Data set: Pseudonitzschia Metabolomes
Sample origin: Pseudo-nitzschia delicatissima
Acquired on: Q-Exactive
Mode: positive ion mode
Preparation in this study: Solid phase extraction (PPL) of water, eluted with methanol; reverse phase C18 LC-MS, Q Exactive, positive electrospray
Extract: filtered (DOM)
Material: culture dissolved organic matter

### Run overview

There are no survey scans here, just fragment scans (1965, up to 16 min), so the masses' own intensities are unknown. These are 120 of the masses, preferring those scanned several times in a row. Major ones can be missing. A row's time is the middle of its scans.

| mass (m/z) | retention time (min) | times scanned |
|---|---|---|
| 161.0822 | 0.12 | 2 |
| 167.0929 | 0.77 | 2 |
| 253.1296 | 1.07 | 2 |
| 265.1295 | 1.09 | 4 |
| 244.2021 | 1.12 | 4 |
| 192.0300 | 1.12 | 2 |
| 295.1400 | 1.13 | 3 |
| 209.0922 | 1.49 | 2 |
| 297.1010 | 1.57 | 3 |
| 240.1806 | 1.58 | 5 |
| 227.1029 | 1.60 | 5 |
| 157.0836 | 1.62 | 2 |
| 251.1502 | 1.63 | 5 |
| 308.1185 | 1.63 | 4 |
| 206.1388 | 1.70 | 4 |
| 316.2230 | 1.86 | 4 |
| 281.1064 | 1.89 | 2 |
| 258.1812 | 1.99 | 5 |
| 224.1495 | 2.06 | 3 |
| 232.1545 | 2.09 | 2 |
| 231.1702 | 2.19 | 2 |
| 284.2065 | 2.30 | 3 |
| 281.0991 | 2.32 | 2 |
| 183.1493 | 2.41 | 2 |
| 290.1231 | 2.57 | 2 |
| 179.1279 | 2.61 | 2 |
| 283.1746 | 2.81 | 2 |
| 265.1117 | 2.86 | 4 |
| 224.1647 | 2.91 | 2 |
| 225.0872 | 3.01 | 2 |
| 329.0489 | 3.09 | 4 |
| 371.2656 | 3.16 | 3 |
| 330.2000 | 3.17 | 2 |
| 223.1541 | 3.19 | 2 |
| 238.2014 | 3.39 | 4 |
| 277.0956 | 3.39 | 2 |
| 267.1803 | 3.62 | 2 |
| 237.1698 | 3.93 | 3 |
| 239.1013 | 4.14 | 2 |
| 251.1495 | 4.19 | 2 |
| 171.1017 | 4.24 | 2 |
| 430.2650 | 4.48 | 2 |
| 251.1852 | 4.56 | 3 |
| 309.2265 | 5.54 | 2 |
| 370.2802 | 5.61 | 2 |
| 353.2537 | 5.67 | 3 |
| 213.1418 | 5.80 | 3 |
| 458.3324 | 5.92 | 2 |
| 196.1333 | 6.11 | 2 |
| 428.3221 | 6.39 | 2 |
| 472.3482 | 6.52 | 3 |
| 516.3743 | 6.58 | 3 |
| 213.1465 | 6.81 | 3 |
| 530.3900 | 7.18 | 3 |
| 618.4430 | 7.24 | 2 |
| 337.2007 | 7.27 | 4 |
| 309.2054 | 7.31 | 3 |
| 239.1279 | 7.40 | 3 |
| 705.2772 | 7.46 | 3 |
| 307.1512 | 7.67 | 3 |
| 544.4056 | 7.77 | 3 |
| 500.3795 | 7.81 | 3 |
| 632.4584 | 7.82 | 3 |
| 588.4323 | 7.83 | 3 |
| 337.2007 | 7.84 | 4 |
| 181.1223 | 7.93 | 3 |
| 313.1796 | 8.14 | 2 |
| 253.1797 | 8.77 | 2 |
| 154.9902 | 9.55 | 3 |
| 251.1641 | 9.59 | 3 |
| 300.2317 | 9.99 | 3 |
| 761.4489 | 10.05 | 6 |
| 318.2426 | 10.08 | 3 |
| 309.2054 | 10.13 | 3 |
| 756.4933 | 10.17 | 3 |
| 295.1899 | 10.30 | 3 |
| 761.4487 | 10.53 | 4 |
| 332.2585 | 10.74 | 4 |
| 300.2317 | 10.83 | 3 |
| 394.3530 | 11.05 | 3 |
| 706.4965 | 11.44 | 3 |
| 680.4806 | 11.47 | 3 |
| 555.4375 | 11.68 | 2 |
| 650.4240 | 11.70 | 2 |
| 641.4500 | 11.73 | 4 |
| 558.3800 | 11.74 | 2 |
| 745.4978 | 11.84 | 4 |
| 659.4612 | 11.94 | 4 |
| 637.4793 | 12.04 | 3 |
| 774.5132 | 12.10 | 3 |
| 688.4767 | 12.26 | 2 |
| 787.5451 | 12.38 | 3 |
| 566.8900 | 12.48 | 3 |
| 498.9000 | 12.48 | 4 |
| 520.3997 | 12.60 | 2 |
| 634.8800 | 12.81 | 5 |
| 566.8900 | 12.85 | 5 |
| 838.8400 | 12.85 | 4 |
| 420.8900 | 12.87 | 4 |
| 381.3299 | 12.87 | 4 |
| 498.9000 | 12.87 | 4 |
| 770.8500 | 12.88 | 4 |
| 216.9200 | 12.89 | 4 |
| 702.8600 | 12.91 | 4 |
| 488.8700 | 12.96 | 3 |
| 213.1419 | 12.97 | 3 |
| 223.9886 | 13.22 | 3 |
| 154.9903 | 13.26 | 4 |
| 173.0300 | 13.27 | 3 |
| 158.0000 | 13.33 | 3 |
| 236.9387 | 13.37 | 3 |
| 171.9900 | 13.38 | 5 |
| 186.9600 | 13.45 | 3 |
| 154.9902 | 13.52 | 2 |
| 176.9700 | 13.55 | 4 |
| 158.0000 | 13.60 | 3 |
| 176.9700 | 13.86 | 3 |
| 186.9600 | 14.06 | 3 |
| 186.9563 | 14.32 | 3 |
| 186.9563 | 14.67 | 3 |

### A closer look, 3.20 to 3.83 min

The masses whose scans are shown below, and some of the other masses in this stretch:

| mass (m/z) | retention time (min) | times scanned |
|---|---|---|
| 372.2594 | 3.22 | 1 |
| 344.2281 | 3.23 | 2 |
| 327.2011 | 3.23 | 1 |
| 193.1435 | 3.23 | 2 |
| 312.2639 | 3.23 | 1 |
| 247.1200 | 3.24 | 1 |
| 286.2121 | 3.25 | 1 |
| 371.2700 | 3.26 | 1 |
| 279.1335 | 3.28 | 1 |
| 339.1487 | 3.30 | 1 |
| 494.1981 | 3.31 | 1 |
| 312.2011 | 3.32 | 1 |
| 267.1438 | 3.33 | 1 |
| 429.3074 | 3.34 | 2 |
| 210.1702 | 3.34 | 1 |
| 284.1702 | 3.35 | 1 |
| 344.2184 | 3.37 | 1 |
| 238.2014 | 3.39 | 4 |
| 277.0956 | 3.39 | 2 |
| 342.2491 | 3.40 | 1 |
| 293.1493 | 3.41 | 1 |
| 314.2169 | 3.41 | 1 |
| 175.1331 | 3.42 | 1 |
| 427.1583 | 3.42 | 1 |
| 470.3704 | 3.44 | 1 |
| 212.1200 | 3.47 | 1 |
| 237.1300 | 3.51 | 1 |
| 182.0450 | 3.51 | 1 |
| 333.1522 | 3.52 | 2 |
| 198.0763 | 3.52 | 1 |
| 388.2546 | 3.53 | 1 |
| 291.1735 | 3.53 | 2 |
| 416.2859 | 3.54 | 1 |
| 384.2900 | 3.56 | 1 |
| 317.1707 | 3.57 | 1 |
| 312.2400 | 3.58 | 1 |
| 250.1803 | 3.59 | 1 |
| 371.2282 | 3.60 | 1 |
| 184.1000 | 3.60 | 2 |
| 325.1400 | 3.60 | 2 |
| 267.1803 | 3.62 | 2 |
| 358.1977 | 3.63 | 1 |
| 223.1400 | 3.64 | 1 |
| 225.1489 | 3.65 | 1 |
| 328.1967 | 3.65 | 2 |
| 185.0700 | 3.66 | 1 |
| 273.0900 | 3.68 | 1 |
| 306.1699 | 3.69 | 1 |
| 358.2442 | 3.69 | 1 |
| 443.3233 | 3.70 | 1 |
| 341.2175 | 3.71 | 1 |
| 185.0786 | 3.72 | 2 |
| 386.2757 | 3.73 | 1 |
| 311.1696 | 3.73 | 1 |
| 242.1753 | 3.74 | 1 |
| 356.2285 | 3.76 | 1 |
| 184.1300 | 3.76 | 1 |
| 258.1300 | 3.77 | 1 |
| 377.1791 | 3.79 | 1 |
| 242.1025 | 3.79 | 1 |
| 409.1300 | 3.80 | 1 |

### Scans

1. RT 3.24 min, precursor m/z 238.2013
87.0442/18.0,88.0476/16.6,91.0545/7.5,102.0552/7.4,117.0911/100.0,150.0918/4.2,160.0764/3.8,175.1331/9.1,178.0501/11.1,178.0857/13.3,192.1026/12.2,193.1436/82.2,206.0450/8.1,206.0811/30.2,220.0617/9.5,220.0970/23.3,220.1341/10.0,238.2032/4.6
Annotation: Ion C11H28NO4+, likely [M+NH4]+ of C11H24O4; structure open. Confidence 0.82.
Peaks: 238.2032 = precursor | 193.1436 = C9H21O4+ loss of C2H7N | 175.1331 = C9H19O3+ | 117.0911 = C6H13O2+ | 91.0545 = C7H7+ | 87.0442 = C4H7O2+

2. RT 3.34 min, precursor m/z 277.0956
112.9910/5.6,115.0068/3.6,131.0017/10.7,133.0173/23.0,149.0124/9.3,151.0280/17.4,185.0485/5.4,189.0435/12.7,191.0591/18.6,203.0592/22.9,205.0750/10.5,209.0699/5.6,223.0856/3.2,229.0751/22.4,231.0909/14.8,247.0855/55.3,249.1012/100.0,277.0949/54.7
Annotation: Reads as calcium adduct ion (CaC10H21O6+). Confidence 0.95.

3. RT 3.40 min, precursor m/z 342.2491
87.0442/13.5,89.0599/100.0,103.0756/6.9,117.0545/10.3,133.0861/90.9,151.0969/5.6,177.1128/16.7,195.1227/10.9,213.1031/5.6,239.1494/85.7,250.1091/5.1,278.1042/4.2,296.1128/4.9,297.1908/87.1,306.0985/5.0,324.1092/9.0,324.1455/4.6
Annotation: Ion C15H36NO7+, likely [M+NH4]+ of C15H32O7; structure open. Confidence 0.79.
Peaks: 297.1908 = C13H29O7+ loss of C2H7N | 239.1494 = C10H23O6+ | 195.1227 = C8H19O5+ | 177.1128 = C8H17O4+ | 151.0969 = C6H15O4+ | 133.0861 = C6H13O3+ | 117.0545 = C5H9O3+ | 103.0756 = C5H11O2+ | 89.0599 = C4H9O2+ | 87.0442 = C4H7O2+

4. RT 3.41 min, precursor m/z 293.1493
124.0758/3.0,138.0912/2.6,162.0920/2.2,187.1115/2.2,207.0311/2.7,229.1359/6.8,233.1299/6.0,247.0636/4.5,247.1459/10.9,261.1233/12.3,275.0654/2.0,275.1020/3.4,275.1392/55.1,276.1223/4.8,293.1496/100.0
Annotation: The ion is C15H21N2O4+. Confidence 1.00.
Peaks: 293.1496 = precursor | 276.1223 = C15H18NO4+ loss of NH3 | 275.1392 = C15H19N2O3+ loss of H2O | 261.1233 = C14H17N2O3+ loss of CH4O | 162.0920 = C10H12NO+ | 138.0912 = C8H12NO+ | 124.0758 = C7H10NO+

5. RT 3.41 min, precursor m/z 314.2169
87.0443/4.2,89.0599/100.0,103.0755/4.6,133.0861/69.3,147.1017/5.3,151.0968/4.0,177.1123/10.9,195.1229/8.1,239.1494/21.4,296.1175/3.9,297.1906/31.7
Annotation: Ion C13H32NO7+, likely [M+NH4]+ of C13H28O7; structure open. Confidence 0.98.
Peaks: 297.1906 = C13H29O7+ loss of NH3 | 239.1494 = C10H23O6+ loss of C3H9NO | 195.1229 = C8H19O5+ | 147.1017 = C7H15O3+ | 133.0861 = C6H13O3+ | 103.0755 = C5H11O2+ | 89.0599 = C4H9O2+ | 87.0443 = C4H7O2+

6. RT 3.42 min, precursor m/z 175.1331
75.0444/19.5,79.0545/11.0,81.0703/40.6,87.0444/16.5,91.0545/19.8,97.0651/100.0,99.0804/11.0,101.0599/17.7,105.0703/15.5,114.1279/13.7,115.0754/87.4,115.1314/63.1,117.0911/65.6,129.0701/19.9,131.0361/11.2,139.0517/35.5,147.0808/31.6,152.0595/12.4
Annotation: Ion C9H19O3+, likely [M+H]+ of C9H18O3; structure open. Confidence 0.83.
Chance of each structure for C9H18O3 [M+H]+: 1-prop-2-enoxy-3-propoxypropan-2-ol, C=CCOCC(O)COCCC: 0.22 | none of these: 0.78
Peaks: 117.0911 = C6H13O2+ loss of C3H6O | 115.0754 = C6H11O2+ loss of C3H8O | 105.0703 = C8H9+ | 101.0599 = C5H9O2+ loss of C4H10O | 99.0804 = C6H11O+ loss of C3H8O2 | 97.0651 = C6H9O+ | 91.0545 = C7H7+ | 87.0444 = C4H7O2+ loss of C5H12O | 81.0703 = C6H9+ | 79.0545 = C6H7+ | 75.0444 = C3H7O2+

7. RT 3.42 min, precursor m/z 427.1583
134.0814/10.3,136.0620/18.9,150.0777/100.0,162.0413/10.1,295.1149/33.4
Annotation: Ion C16H23N6O8+, likely [M+H]+ of C16H22N6O8; structure open. Confidence 0.97. Class: Purine nucleosides.
Chance of each structure for C16H22N6O8 [M+H]+: COC(=O)C(NC(=O)Nc1ncnc2c1ncn2C1OC(CO)C(O)C1O)C(C)O (in silico): 0.15 | CCC(O)C(NC(=O)Nc1ncnc2c1ncn2C1OC(CO)C(O)C1O)C(=O)O: 0.06 | CC(O)C(C(=O)O)N(C)C(=O)Nc1ncnc2c1ncn2C1OC(CO)C(O)C1O (in silico): 0.03 | none of these: 0.76
Peaks: 295.1149 = C11H15N6O4+ | 162.0413 = C6H4N5O+ | 150.0777 = C6H8N5+ | 136.0620 = C5H6N5+ | 134.0814 = C5H12NO3+

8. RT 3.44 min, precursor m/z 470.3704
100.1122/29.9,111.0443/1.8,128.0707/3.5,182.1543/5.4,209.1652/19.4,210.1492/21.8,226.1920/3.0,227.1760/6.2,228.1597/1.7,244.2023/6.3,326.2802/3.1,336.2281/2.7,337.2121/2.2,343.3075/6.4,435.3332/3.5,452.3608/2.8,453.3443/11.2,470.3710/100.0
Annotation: Ion C24H48N5O4+, likely [M+H]+ of C24H47N5O4; structure open. Confidence 0.99.
Peaks: 470.3710 = precursor | 453.3443 = C24H45N4O4+ loss of NH3 | 452.3608 = C24H46N5O3+ loss of H2O | 435.3332 = C24H43N4O3+ loss of H2O + NH3 | 343.3075 = C18H39N4O2+ | 326.2802 = C18H36N3O2+ | 244.2023 = C12H26N3O2+ | 228.1597 = C12H22NO3+ | 227.1760 = C12H23N2O2+ | 226.1920 = C12H24N3O+ | 210.1492 = C12H20NO2+ | 209.1652 = C12H21N2O+ | 182.1543 = C11H20NO+ | 128.0707 = C6H10NO2+ | 111.0443 = C6H7O2+ | 100.1122 = C6H14N+

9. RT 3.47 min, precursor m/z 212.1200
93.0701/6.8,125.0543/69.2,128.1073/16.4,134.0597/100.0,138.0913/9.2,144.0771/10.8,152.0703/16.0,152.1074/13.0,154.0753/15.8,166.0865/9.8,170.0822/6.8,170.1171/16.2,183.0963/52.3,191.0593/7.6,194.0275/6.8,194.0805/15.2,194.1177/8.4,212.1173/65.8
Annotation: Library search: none. No confident formula. Low-mass fragments fit 93.0701 C7H9+.

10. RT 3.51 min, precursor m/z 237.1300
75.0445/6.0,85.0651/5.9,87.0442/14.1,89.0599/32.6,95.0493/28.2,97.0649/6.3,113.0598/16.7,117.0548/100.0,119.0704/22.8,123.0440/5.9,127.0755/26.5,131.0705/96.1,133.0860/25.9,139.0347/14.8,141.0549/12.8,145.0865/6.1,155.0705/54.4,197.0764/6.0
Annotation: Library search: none. No confident formula. Low-mass fragments fit 97.0649 C6H9O+, 95.0493 C6H7O+, 85.0651 C5H9O+.

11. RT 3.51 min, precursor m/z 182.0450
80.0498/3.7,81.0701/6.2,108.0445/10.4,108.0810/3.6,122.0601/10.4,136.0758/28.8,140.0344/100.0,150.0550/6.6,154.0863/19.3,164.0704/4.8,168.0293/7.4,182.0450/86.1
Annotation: [M+H]+ of C8H7NO4; best candidate, uncertain: COC(=O)c1cccc(C(=O)O)n1. Confidence 0.70. Class: Pyridines and derivatives.
Chance of each structure for C8H7NO4 [M+H]+: COC(=O)c1cccc(C(=O)O)n1: 0.70 | none of these: 0.30
Peaks: 182.0450 = precursor | 168.0293 = C7H6NO4+ loss of CH2 | 140.0344 = C6H6NO3+ loss of C2H2O | 108.0445 = C6H6NO+ loss of C2H2O3

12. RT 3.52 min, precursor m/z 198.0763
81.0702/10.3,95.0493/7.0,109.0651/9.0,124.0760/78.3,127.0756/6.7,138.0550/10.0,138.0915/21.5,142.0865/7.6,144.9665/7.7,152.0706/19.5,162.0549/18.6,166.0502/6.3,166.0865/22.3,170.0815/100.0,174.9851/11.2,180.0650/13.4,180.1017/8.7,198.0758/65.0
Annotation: The ion is C9H12NO4+. Confidence 1.00.
Peaks: 198.0758 = precursor | 180.0650 = C9H10NO3+ loss of H2O | 170.0815 = C8H12NO3+ loss of CO | 166.0502 = C8H8NO3+ loss of CH4O | 162.0549 = C9H8NO2+ loss of 2 H2O | 152.0706 = C8H10NO2+ loss of CH2O2 | 142.0865 = C7H12NO2+ loss of C2O2 | 138.0550 = C7H8NO2+ loss of C2H4O2 | 127.0756 = C7H11O2+ loss of C2HNO2 | 124.0760 = C7H10NO+ loss of C2H2O3 | 109.0651 = C7H9O+ loss of C2H3NO3 | 95.0493 = C6H7O+ | 81.0702 = C6H9+

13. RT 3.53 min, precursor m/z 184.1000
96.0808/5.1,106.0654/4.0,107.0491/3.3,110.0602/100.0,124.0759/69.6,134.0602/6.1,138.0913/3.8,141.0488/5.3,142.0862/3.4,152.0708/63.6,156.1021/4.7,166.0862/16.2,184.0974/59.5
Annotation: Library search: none. No confident formula.

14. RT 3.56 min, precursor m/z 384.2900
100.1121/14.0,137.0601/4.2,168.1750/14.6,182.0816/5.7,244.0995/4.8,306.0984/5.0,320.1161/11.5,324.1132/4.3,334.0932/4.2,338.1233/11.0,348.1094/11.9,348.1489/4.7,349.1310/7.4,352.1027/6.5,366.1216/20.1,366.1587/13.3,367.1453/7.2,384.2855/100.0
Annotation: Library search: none. No confident formula. Low-mass fragments fit 168.1750 C11H22N+, 137.0601 C8H9O2+, 100.1121 C6H14N+.

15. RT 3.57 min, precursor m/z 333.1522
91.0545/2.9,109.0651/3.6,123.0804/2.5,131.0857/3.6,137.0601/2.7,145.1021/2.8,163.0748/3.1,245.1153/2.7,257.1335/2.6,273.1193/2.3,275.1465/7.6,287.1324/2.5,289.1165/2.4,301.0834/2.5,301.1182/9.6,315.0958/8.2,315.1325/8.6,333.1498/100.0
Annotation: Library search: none. No confident formula. Low-mass fragments fit 137.0601 C8H9O2+, 131.0857 C10H11+, 123.0804 C8H11O+, 109.0651 C7H9O+, 91.0545 C7H7+.

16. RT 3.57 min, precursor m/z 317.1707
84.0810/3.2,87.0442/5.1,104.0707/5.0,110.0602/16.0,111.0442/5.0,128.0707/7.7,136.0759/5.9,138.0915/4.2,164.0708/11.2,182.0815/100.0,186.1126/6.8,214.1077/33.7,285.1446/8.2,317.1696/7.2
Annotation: Ion C14H25N2O6+, likely [M+H]+ of C14H24N2O6; structure open. Confidence 0.95.
Chance of each structure for C14H24N2O6 [M+H]+: 4-{5-[(3-carboxypropyl)carbamoyl]pentanamido}butanoic acid, O=C(O)CCCNC(=O)CCCCC(=O)NCCCC(=O)O: 0.19 | COC(=O)CCNC(=O)CCCCC(=O)NCCC(=O)OC (in silico): 0.15 | none of these: 0.66
Peaks: 317.1696 = precursor | 285.1446 = C13H21N2O5+ loss of CH4O | 214.1077 = C10H16NO4+ | 186.1126 = C9H16NO3+ | 182.0815 = C9H12NO3+ | 164.0708 = C9H10NO2+ | 138.0915 = C8H12NO+ | 136.0759 = C8H10NO+ | 128.0707 = C6H10NO2+ | 111.0442 = C6H7O2+ | 110.0602 = C6H8NO+ | 104.0707 = C4H10NO2+ | 87.0442 = C4H7O2+

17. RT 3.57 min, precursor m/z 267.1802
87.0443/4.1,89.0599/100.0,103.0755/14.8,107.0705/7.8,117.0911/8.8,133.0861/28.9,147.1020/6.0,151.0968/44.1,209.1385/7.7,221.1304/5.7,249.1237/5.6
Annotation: Ion C12H27O6+, likely [M+H]+ of C12H26O6; structure open. Confidence 0.93. Class: Organooxygen compounds.
Chance of each structure for C12H26O6 [M+H]+: CC(CO)OCC(C)OCCOCCOCCO (in silico): 0.08 | CC(CO)OC(C)COCCOCCOCCO (in silico): 0.04 | CC(O)COC(C)COCCOCCOCCO (in silico): 0.03 | none of these: 0.85
Peaks: 209.1385 = C9H21O5+ loss of C3H6O | 151.0968 = C6H15O4+ | 147.1020 = C7H15O3+ | 133.0861 = C6H13O3+ | 117.0911 = C6H13O2+ | 107.0705 = C4H11O3+ | 103.0755 = C5H11O2+ | 89.0599 = C4H9O2+ | 87.0443 = C4H7O2+

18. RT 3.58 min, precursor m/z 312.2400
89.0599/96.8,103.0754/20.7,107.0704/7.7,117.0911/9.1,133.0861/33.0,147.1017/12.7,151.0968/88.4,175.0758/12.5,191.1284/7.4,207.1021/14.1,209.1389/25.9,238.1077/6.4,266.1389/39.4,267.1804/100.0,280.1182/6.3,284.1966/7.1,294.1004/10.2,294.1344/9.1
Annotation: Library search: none. No confident formula. Low-mass fragments fit 151.0968 C6H15O4+, 107.0704 C4H11O3+, 103.0754 C5H11O2+, 89.0599 C4H9O2+.

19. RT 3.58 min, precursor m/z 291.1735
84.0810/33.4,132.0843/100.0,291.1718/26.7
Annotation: Ion C13H27N2O3S+, likely [M+H]+ of C13H26N2O3S; structure open. Confidence 1.00. Class: Carboxylic acids and derivatives.
Peaks: 291.1718 = precursor | 132.0843 = C6H14NS+ | 84.0810 = C5H10N+

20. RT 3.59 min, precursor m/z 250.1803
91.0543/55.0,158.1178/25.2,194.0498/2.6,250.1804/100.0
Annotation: Ion C15H24NO2+, likely [M]+ of C15H24NO2; structure open. Confidence 0.91.
Chance of each structure: C[N+](C)(CCCCCC(=O)O)Cc1ccccc1 as [M]+ (in silico): 0.21 | 8-(benzylamino)octanoic acid, O=C(O)CCCCCCCNCc1ccccc1 as [M+H]+: 0.03 | none of these: 0.76
Peaks: 250.1804 = precursor | 158.1178 = C8H16NO2+ loss of C7H8 | 91.0543 = C7H7+

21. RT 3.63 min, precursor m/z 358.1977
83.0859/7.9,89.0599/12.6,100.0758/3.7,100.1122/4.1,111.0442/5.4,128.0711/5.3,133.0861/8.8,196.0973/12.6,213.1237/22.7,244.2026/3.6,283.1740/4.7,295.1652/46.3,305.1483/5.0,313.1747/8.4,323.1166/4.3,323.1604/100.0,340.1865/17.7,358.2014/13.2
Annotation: Ion C16H28N3O6+, likely [M+H]+ of C16H27N3O6; structure open. Confidence 0.72.
Peaks: 358.2014 = precursor | 340.1865 = C16H26N3O5+ loss of H2O | 323.1604 = C16H23N2O5+ loss of H2O + NH3 | 295.1652 = C15H23N2O4+ loss of CH5NO2 | 213.1237 = C10H17N2O3+ | 196.0973 = C10H14NO3+ | 133.0861 = C6H13O3+ | 128.0711 = C6H10NO2+ | 111.0442 = C6H7O2+ | 100.1122 = C6H14N+ | 89.0599 = C4H9O2+ | 83.0859 = C6H11+

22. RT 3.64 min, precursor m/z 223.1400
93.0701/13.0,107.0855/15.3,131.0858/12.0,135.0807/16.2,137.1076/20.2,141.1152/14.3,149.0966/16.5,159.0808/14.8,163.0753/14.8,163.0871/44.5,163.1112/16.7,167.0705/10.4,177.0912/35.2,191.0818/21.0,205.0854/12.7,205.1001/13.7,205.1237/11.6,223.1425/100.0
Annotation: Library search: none. No confident formula.

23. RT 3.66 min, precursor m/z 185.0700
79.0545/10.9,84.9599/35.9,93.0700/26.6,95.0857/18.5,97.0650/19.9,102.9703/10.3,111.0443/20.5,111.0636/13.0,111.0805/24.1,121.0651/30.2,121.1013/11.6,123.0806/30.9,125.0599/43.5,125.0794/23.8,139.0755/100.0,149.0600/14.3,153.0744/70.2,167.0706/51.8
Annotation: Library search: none. No confident formula. Low-mass fragments fit 125.0599 C7H9O2+, 121.0651 C8H9O+, 111.0805 C7H11O+, 111.0443 C6H7O2+, 93.0700 C7H9+, 79.0545 C6H7+.

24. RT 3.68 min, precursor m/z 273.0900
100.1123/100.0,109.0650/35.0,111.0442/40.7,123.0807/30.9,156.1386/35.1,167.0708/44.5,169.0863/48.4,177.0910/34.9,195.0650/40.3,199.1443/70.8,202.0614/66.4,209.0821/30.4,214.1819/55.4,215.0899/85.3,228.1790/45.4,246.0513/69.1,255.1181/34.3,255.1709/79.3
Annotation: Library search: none. No confident formula. Low-mass fragments fit 169.0863 C9H13O3+, 167.0708 C9H11O3+, 123.0807 C8H11O+, 111.0442 C6H7O2+, 109.0650 C7H9O+, 100.1123 C6H14N+.

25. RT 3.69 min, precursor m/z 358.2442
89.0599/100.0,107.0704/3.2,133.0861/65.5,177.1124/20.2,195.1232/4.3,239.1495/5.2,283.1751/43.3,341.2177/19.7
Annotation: Ion C15H36NO8+, likely [M+NH4]+ of C15H32O8; structure open. Confidence 0.98.
Peaks: 341.2177 = C15H33O8+ loss of NH3 | 283.1751 = C12H27O7+ loss of C3H9NO | 239.1495 = C10H23O6+ | 195.1232 = C8H19O5+ | 177.1124 = C8H17O4+ | 133.0861 = C6H13O3+ | 89.0599 = C4H9O2+

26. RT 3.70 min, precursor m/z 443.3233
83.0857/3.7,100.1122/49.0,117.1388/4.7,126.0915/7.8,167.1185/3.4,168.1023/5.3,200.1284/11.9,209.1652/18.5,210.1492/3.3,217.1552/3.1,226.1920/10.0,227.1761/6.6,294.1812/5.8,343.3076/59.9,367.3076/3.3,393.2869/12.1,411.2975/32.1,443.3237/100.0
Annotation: Ion C22H43N4O5+, likely [M+H]+ of C22H42N4O5; structure open. Confidence 0.97.
Chance of each structure for C22H42N4O5 [M+H]+: COC(=O)CC(=O)NCCCCCCNC(=O)CCCCC(=O)NCCCCCCN (in silico): 0.16 | none of these: 0.84
Peaks: 443.3237 = precursor | 411.2975 = C21H39N4O4+ loss of CH4O | 393.2869 = C21H37N4O3+ | 367.3076 = C20H39N4O2+ loss of C2H4O3 | 343.3076 = C18H39N4O2+ | 227.1761 = C12H23N2O2+ | 226.1920 = C12H24N3O+ | 217.1552 = C10H21N2O3+ | 210.1492 = C12H20NO2+ | 209.1652 = C12H21N2O+ | 200.1284 = C10H18NO3+ | 168.1023 = C9H14NO2+ | 167.1185 = C9H15N2O+ | 126.0915 = C7H12NO+ | 117.1388 = C6H17N2+ | 100.1122 = C6H14N+ | 83.0857 = C6H11+

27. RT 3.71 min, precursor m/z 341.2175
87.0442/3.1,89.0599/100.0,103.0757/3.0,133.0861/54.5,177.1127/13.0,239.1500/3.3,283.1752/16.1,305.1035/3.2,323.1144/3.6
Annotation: Comes out with scan 25, and the two masses fit one molecule, C15H32O8, as [M+NH4]+ there and [M+H]+ here. The ion is then C15H33O8+.
Chance of each structure for C15H32O8 [M+H]+: CC(O)COCCOCCOCCOCCOCCOCCO: 0.26 | COCCOCCOCCOCCOCCOCCOCCO: 0.21 | OCCCOCCOCCOCCOCCOCCOCCO: 0.10 | CC(CO)OCCOCCOCCOCCOCCOCCO (in silico): 0.08 | none of these: 0.35
Peaks: 283.1752 = C12H27O7+ loss of C3H6O | 177.1127 = C8H17O4+ | 133.0861 = C6H13O3+ | 89.0599 = C4H9O2+

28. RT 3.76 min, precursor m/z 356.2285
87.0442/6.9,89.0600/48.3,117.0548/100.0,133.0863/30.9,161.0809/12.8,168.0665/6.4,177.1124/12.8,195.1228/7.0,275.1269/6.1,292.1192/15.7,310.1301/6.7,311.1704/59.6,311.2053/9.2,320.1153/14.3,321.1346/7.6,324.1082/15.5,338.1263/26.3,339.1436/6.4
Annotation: Ion C15H34NO8+, likely [M+NH4]+ of C15H30O8; structure open. Confidence 0.93.
Peaks: 311.1704 = C13H27O8+ loss of C2H7N | 195.1228 = C8H19O5+ | 177.1124 = C8H17O4+ | 168.0665 = C8H10NO3+ | 161.0809 = C7H13O4+ | 133.0863 = C6H13O3+ | 117.0548 = C5H9O3+ | 89.0600 = C4H9O2+ | 87.0442 = C4H7O2+

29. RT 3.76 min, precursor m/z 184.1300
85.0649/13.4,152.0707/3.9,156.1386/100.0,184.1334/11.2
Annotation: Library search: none. No confident formula.

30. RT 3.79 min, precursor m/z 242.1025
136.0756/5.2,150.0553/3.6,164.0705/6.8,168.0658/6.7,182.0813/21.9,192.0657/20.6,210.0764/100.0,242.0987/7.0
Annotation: Ion C11H16NO5+, likely [M+H]+ of C11H15NO5; structure open. Confidence 0.89.
Peaks: 210.0764 = C10H12NO4+ loss of CH4O | 192.0657 = C10H10NO3+ | 182.0813 = C9H12NO3+ loss of C2H4O2 | 168.0658 = C8H10NO3+ loss of C3H6O2 | 164.0705 = C9H10NO2+ loss of C2H6O3 | 136.0756 = C8H10NO+

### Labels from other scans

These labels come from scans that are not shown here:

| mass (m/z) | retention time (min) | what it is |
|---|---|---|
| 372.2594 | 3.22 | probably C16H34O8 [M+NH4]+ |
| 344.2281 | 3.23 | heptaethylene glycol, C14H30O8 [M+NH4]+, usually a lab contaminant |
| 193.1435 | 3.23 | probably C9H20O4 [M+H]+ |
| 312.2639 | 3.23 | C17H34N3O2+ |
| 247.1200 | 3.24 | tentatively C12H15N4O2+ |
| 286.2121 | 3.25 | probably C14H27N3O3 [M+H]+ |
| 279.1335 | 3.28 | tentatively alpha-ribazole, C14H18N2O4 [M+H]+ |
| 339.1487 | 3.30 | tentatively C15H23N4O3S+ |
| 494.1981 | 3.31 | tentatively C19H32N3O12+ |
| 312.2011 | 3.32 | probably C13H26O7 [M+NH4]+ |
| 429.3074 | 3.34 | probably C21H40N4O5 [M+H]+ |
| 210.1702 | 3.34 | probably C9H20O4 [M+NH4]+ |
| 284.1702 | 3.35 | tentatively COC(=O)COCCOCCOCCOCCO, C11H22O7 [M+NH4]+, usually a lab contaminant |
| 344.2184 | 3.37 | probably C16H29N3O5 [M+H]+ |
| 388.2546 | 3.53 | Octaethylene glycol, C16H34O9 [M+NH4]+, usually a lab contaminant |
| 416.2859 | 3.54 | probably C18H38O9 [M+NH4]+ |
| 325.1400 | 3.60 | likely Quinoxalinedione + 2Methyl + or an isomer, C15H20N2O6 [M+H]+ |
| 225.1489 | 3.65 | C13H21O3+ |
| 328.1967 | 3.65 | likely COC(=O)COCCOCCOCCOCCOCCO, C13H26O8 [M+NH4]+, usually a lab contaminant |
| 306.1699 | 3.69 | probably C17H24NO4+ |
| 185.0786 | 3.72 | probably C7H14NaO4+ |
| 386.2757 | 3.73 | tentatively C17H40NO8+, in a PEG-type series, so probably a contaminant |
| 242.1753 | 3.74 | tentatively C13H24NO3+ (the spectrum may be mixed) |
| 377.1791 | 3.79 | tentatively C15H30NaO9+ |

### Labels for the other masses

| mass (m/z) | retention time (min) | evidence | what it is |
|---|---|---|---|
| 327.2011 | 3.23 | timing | probably [M+H]+ of the molecule that gives 344.2281 (heptaethylene glycol), usually a lab contaminant |
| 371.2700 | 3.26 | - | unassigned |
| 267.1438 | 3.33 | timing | probably [M+H]+ of the molecule that gives 284.1702 (tentatively COC(=O)COCCOCCOCCOCCO), usually a lab contaminant |
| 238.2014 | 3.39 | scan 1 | probably C11H24O4 [M+NH4]+ |
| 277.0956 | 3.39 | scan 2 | probably a calcium adduct ion |
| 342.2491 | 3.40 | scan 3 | probably C15H32O7 [M+NH4]+, in a PEG-type series, so probably a contaminant |
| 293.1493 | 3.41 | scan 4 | C15H21N2O4+ |
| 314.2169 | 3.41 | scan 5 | probably C13H28O7 [M+NH4]+, in a PEG-type series, so probably a contaminant |
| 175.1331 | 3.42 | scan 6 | probably C9H18O3 [M+H]+ |
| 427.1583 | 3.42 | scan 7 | probably C16H22N6O8 [M+H]+ |
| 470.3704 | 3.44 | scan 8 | probably C24H47N5O4 [M+H]+ |
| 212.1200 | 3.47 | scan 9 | unassigned |
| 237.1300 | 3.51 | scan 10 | unassigned |
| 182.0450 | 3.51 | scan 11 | tentatively COC(=O)c1cccc(C(=O)O)n1, C8H7NO4 [M+H]+ |
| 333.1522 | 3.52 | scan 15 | unassigned |
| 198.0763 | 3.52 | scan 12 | C9H12NO4+ |
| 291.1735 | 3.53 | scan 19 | probably C13H26N2O3S [M+H]+ |
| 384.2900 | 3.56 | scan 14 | unassigned |
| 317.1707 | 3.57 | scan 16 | probably C14H24N2O6 [M+H]+ |
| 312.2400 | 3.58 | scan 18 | unassigned |
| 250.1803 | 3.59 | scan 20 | probably C15H24NO2 [M]+ |
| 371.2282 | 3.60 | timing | probably [M+H]+ of the molecule that gives 388.2546 (Octaethylene glycol), usually a lab contaminant |
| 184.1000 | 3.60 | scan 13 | unassigned |
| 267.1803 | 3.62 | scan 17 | probably C12H26O6 [M+H]+ |
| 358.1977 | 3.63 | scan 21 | probably C16H27N3O6 [M+H]+ |
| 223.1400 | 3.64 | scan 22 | unassigned |
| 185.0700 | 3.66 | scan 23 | unassigned |
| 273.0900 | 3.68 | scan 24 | unassigned |
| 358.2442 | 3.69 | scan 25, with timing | probably [M+NH4]+ of the molecule that gives 341.2175 (C15H32O8) |
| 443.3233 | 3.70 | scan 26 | probably C22H42N4O5 [M+H]+ |
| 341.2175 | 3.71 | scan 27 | probably C15H32O8 [M+H]+ |
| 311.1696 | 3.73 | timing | probably [M+H]+ of the molecule that gives 328.1967 (likely COC(=O)COCCOCCOCCOCCOCCO), usually a lab contaminant |
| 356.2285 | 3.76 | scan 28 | probably C15H30O8 [M+NH4]+ |
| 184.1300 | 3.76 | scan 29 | unassigned |
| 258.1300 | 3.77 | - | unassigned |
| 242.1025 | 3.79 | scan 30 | probably C11H15NO5 [M+H]+ |
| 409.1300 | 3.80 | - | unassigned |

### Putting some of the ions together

- At 3.23 min, 2 masses probably come from one molecule, heptaethylene glycol (C14H30O8), usually a lab contaminant: 344.2281 [M+NH4]+ and 327.2011 [M+H]+.
- At 3.35 min, 2 masses probably come from one molecule, tentatively COC(=O)COCCOCCOCCOCCO (C11H22O7), usually a lab contaminant: 284.1702 [M+NH4]+ and 267.1438 [M+H]+.
- At 3.53 min, 2 masses probably come from one molecule, Octaethylene glycol (C16H34O9), usually a lab contaminant: 388.2546 [M+NH4]+ and 371.2282 [M+H]+.
- At 3.65 min, 2 masses probably come from one molecule, likely COC(=O)COCCOCCOCCOCCOCCO (C13H26O8), usually a lab contaminant: 328.1967 [M+NH4]+ and 311.1696 [M+H]+.
- At 3.71 min, 2 masses probably come from one molecule, C15H32O8: 341.2175 [M+H]+ and 358.2442 [M+NH4]+.